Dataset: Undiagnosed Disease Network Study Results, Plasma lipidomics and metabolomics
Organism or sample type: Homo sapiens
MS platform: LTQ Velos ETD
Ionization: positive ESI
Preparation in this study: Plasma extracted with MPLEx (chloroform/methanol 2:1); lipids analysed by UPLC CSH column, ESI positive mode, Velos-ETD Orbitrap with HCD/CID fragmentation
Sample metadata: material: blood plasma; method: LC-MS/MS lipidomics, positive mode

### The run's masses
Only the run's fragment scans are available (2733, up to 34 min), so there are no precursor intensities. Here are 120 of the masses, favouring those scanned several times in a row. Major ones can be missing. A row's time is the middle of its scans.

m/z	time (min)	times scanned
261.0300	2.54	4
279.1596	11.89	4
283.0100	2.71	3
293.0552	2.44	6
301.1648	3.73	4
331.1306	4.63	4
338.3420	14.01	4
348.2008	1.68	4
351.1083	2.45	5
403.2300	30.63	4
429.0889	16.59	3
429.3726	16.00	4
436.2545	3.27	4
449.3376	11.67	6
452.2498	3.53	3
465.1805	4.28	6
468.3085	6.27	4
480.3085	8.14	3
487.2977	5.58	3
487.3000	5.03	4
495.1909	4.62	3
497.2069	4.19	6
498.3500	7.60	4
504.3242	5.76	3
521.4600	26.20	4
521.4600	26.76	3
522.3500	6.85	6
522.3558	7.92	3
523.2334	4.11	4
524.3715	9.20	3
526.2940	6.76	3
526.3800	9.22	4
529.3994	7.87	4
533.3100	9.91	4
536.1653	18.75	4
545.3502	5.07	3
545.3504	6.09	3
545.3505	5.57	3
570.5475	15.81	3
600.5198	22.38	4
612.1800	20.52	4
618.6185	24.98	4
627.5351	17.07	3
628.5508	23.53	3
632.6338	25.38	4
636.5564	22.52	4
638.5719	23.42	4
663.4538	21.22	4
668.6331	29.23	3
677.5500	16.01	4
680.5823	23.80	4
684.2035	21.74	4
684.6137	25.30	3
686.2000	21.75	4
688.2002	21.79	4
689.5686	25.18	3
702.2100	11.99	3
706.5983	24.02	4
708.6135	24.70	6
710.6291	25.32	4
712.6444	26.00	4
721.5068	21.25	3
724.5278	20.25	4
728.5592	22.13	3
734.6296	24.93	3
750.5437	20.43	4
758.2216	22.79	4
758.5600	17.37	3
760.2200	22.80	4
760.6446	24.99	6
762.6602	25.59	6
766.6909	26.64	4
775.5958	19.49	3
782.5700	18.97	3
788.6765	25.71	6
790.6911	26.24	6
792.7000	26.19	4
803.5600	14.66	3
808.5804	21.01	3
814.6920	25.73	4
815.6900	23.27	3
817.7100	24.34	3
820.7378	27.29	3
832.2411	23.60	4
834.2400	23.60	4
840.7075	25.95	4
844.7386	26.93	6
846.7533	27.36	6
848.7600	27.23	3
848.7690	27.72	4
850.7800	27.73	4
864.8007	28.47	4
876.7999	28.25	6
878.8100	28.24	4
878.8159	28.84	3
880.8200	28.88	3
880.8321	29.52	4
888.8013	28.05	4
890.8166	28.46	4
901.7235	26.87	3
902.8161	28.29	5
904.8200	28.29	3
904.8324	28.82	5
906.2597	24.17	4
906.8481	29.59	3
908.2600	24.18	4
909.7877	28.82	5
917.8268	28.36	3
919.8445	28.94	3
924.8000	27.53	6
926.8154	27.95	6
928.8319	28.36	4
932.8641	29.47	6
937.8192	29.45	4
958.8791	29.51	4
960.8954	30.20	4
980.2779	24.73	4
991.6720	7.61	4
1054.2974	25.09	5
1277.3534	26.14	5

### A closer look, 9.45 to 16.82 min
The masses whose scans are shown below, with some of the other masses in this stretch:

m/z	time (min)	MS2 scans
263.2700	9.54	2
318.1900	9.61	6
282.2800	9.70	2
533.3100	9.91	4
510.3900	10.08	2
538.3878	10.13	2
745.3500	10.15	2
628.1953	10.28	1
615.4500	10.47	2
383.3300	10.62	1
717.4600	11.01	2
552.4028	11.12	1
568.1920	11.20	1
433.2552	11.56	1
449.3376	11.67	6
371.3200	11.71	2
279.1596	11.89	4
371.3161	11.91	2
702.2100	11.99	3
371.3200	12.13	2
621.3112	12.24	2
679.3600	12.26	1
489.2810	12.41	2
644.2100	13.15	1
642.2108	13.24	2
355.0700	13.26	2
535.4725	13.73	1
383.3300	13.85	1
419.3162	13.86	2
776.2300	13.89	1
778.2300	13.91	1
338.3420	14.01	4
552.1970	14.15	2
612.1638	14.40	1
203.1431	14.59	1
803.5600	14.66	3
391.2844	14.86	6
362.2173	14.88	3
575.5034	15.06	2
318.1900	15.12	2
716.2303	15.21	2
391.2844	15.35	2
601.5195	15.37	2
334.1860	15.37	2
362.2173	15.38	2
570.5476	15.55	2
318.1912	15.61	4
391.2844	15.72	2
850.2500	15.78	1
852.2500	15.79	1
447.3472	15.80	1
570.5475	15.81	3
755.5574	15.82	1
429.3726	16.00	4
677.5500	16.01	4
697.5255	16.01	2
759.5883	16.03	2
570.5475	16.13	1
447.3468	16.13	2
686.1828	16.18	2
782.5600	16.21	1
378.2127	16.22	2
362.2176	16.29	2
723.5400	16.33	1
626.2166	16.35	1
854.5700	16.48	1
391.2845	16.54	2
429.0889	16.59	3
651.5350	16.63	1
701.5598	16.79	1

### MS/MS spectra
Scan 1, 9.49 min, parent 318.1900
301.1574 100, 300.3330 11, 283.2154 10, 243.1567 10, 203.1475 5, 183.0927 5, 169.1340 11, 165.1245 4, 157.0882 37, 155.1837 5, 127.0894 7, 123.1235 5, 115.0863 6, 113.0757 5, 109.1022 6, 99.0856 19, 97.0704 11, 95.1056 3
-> Ion formula C15H28NO6+; adduct and structure open. This scan alone may not settle the call. Much of the strong signal is not assigned to this ion.

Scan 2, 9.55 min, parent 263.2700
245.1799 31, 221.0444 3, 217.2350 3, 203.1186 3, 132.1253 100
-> Best ion formula, uncertain: C14H35N2O2+. This scan alone may not settle the call.

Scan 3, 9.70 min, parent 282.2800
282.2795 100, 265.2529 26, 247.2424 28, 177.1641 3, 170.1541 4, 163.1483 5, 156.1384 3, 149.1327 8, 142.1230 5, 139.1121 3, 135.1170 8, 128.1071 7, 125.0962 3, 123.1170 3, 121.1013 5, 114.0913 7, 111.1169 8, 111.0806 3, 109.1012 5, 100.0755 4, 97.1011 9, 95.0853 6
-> Tentatively the lipid FA 18:1 amide (C18H35NO, [M+H]+).
Assigned peaks: 282.2795 = C18H36NO+ (precursor); 265.2529 = C18H33O+ (NH3 lost); 247.2424 = C18H31+ (H2O + NH3 lost); 170.1541 = C10H20NO+ (C8H16 lost); 156.1384 = C9H18NO+ (C9H18 lost); 149.1327 = C11H17+; 142.1230 = C8H16NO+ (C10H20 lost); 139.1121 = C9H15O+ (C9H21N lost); 135.1170 = C10H15+; 128.1071 = C7H14NO+ (C11H22 lost); 125.0962 = C8H13O+ (C10H23N lost); 123.1170 = C9H15+ (C9H21NO lost); 121.1013 = C9H13+; 114.0913 = C6H12NO+ (C12H24 lost); 111.1169 = C8H15+ (C10H21NO lost); 111.0806 = C7H11O+ (C11H25N lost); 109.1012 = C8H13+ (C10H23NO lost); 100.0755 = C5H10NO+ (C13H26 lost); 97.1011 = C7H13+ (C11H23NO lost); 95.0853 = C7H11+ (C11H25NO lost)

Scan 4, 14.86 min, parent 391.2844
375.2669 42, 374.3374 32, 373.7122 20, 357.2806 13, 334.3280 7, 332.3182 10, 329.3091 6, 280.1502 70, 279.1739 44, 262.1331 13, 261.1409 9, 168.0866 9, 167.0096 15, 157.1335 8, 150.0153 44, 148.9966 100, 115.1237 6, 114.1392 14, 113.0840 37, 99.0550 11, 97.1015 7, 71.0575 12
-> Best ion formula, uncertain: C24H39O4+. Much of the strong signal is not assigned to this ion.

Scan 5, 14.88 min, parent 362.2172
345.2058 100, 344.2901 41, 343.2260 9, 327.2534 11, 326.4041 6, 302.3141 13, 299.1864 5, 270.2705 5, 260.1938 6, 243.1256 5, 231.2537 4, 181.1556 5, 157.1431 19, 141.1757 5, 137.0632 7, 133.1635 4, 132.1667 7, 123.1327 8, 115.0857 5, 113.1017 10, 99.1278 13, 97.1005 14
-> Ion formula C17H32NO7+; adduct and structure open. This scan alone may not settle the call.

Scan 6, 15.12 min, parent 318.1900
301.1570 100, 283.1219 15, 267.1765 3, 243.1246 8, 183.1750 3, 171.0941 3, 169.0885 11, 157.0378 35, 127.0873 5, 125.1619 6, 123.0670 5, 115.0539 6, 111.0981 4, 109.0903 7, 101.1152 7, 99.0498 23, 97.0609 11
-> Ion formula C15H28NO6+; adduct and structure open. This scan alone may not settle the call. Much of the strong signal is not assigned to this ion.

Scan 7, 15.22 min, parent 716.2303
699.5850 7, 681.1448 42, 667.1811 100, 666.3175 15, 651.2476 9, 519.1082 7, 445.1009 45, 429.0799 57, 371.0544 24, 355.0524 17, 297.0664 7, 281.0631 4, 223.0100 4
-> Reads as siloxane background ion. This scan alone may not settle the call.

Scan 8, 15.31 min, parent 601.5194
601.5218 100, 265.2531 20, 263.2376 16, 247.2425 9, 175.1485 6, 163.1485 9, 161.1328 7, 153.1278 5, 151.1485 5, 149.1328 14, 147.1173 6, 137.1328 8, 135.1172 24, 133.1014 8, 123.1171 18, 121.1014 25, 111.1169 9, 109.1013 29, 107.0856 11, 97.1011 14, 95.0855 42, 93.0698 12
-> Likely formula C39H70O5 ([M+H-H2O]+, ion C39H69O4+).
Assigned peaks: 601.5218 = C39H69O4+ (precursor); 265.2531 = C18H33O+; 263.2376 = C18H31O+; 247.2425 = C18H31+; 175.1485 = C13H19+; 163.1485 = C12H19+; 161.1328 = C12H17+; 153.1278 = C10H17O+; 151.1485 = C11H19+; 149.1328 = C11H17+; 147.1173 = C11H15+; 137.1328 = C10H17+; 135.1172 = C10H15+; 133.1014 = C10H13+; 123.1171 = C9H15+; 121.1014 = C9H13+; 111.1169 = C8H15+; 109.1013 = C8H13+; 107.0856 = C8H11+; 97.1011 = C7H13+; 95.0855 = C7H11+; 93.0698 = C7H9+

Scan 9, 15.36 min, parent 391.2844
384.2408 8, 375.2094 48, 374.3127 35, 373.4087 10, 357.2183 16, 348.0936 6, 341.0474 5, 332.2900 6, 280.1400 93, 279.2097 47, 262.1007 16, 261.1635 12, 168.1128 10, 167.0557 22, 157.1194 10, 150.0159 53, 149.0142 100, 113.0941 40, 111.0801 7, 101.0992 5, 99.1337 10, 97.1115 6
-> Best ion formula, uncertain: C24H39O4+. Much of the strong signal is not assigned to this ion.

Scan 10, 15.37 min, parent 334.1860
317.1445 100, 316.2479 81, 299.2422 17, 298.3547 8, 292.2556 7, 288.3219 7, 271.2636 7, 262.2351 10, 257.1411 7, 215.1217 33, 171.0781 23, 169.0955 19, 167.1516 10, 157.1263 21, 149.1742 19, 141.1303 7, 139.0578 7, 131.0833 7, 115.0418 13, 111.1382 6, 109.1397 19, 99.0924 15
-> Best ion formula, uncertain: C15H28NO7+. This scan alone may not settle the call.

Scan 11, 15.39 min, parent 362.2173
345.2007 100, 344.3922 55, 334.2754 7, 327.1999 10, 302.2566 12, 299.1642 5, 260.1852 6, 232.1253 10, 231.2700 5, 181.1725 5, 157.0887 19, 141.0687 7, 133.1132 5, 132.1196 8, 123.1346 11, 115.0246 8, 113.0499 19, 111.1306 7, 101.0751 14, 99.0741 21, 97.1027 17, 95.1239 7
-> Ion formula C17H32NO7+; adduct and structure open. This scan alone may not settle the call.

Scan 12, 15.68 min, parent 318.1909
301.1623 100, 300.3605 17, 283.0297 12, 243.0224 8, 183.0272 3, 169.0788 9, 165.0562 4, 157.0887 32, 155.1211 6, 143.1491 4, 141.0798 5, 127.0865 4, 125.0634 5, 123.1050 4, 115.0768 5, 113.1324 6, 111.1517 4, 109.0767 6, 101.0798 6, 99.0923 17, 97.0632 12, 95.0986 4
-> Ion formula C15H28NO6+; adduct and structure open. This scan alone may not settle the call.

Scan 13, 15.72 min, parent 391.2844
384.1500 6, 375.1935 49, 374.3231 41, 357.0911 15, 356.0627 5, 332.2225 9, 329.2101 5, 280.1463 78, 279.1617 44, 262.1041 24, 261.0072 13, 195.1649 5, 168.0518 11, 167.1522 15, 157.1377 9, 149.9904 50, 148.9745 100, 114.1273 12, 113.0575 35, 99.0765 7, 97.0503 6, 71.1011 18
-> Best ion formula, uncertain: C24H39O4+. This scan alone may not settle the call. Much of the strong signal is not assigned to this ion.

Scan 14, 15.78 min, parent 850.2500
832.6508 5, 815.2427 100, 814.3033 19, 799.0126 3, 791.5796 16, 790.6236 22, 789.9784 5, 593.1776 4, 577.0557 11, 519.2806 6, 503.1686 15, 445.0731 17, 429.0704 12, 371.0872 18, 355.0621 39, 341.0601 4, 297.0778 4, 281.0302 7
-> Reads as siloxane background ion. This scan alone may not settle the call.

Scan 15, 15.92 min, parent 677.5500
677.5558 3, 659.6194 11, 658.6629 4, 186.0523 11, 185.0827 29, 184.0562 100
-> Reads as inorganic or metal-containing ion. This scan alone may not settle the call.

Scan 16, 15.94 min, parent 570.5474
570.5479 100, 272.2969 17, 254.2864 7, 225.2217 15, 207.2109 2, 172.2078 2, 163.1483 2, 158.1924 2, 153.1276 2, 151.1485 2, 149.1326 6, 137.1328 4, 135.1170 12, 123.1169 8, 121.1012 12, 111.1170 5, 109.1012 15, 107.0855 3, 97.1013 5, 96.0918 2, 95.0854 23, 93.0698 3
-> Low-mass fragments fit 163.1483 C12H19+, 153.1276 C10H17O+, 151.1485 C11H19+, 149.1326 C11H17+, 137.1328 C10H17+, 135.1170 C10H15+, 123.1169 C9H15+, 121.1012 C9H13+, 111.1170 C8H15+, 109.1012 C8H13+, 107.0855 C8H11+, 97.1013 C7H13+, 95.0854 C7H11+, 93.0698 C7H9+.

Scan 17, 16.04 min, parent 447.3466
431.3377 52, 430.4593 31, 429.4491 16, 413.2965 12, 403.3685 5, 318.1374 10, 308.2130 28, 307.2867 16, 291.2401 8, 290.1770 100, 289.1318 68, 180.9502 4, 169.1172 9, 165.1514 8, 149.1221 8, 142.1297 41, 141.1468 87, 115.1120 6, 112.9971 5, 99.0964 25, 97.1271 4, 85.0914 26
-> Best ion formula, uncertain: C28H47O4+. This scan alone may not settle the call. Much of the strong signal is not assigned to this ion.

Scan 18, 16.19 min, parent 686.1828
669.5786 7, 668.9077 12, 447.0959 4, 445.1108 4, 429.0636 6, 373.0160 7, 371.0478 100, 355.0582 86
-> Reads as siloxane background ion. This scan alone may not settle the call.

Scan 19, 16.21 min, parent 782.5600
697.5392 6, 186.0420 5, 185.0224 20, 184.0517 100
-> Tentatively the lipid PC 36:5 (C44H78NO8P, [M+H]+). The selected precursor is its M+2 isotope peak.

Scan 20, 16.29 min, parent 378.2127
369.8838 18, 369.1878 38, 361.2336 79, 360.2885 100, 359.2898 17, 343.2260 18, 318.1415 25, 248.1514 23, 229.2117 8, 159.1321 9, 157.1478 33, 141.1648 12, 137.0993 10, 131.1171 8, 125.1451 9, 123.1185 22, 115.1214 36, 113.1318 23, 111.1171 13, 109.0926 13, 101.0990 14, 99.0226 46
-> Low-mass fragments fit 113.1318 C8H17+, 111.1171 C8H15+.

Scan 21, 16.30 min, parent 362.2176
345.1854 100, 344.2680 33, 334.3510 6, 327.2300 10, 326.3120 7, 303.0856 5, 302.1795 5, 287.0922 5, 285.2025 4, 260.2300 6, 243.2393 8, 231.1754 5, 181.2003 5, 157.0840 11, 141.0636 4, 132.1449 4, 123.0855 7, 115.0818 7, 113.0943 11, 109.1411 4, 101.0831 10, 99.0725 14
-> Ion formula C17H32NO7+; adduct and structure open. This scan alone may not settle the call.

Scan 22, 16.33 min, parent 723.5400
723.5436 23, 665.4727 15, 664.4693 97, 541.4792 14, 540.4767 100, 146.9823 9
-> Tentatively the lipid SM 34:2;O2 (C39H77N2O6P, [M+Na]+).
Assigned peaks: 723.5436 = C39H77N2NaO6P+ (precursor); 664.4693 = C36H68NNaO6P+ (C3H9N lost); 146.9823 = C2H5NaO4P+

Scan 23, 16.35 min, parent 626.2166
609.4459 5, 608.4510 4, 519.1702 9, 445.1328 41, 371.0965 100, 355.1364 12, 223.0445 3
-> Reads as siloxane background ion. This scan alone may not settle the call.

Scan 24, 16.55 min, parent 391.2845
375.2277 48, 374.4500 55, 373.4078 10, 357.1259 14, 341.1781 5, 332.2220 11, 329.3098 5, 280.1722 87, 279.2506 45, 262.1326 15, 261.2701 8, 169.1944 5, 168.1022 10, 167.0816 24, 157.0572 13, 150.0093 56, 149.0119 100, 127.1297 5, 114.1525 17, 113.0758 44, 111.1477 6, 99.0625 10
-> Ion formula C24H39O4+; adduct and structure open. This scan alone may not settle the call. Much of the strong signal is not assigned to this ion.

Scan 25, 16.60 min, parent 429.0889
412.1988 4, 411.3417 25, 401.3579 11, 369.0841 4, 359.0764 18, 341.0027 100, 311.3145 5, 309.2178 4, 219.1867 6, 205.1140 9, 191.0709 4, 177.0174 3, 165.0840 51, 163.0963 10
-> Reads as siloxane background ion. This scan alone may not settle the call.

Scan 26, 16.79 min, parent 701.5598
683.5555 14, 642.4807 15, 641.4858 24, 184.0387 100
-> Best ion formula, uncertain: C39H78N2O6P+. This scan alone may not settle the call.
Assigned peaks: 184.0387 = C11H6NO2+

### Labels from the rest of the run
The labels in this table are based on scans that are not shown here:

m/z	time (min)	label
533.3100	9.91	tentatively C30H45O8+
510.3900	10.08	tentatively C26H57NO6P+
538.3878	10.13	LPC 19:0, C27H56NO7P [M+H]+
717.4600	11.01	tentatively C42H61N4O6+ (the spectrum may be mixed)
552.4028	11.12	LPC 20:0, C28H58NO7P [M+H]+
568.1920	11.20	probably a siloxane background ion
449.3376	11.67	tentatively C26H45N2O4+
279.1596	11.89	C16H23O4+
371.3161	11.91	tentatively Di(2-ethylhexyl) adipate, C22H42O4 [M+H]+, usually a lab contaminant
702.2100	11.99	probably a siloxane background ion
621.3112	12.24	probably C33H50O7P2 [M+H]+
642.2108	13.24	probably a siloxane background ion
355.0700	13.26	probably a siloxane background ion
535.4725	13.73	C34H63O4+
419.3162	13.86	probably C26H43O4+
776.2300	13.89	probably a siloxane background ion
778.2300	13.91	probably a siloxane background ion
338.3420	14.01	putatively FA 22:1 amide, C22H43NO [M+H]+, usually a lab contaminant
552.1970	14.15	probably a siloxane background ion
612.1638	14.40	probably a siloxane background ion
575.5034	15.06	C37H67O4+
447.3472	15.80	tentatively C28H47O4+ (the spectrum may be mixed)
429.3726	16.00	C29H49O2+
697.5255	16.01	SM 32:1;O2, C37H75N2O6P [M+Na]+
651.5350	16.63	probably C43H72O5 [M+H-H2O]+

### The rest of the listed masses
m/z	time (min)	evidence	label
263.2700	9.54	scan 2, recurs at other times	tentatively C14H35N2O2+ (perhaps background, or a peak's tail)
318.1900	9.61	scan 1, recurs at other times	probably C15H28NO6+ (the spectrum may be mixed) (perhaps background, or a peak's tail)
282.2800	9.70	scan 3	tentatively FA 18:1 amide, C18H35NO [M+H]+, usually a lab contaminant
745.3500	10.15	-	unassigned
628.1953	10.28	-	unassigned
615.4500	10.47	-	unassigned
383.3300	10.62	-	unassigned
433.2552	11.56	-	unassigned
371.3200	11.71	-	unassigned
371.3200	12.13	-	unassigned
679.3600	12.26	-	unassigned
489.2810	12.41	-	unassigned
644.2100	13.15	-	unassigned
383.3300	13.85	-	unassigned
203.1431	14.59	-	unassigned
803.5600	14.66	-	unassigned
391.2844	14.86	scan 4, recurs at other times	tentatively C24H39O4+ (the spectrum may be mixed) (perhaps background, or a peak's tail)
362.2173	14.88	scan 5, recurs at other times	probably C17H32NO7+ (perhaps background, or a peak's tail)
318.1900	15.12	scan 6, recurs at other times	probably C15H28NO6+ (the spectrum may be mixed) (perhaps background, or a peak's tail)
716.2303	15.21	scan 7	probably a siloxane background ion
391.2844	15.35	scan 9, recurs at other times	tentatively C24H39O4+ (the spectrum may be mixed) (perhaps background, or a peak's tail)
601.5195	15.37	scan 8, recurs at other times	probably C39H70O5 [M+H-H2O]+ (perhaps background, or a peak's tail)
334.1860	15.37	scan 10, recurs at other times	tentatively C15H28NO7+ (perhaps background, or a peak's tail)
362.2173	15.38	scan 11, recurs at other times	probably C17H32NO7+ (perhaps background, or a peak's tail)
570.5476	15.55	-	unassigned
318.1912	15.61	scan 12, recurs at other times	probably C15H28NO6+ (perhaps background, or a peak's tail)
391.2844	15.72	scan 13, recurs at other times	tentatively C24H39O4+ (the spectrum may be mixed) (perhaps background, or a peak's tail)
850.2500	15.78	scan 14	probably a siloxane background ion
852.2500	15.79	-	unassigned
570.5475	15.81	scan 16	unassigned
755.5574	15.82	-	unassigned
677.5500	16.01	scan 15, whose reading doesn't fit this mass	unassigned
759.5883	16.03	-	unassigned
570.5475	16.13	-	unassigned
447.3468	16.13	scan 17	tentatively C28H47O4+ (the spectrum may be mixed)
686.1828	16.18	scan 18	probably a siloxane background ion
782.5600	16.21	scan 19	perhaps an isotope peak of C44H79NO8P+
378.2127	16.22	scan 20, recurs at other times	unassigned (perhaps background, or a peak's tail)
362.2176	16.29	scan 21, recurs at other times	probably C17H32NO7+ (perhaps background, or a peak's tail)
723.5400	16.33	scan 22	tentatively SM 34:2;O2, C39H77N2O6P [M+Na]+
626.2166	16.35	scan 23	probably a siloxane background ion
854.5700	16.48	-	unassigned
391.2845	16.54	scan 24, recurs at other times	probably C24H39O4+ (the spectrum may be mixed) (perhaps background, or a peak's tail)
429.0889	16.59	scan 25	probably a siloxane background ion
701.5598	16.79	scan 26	tentatively C39H78N2O6P+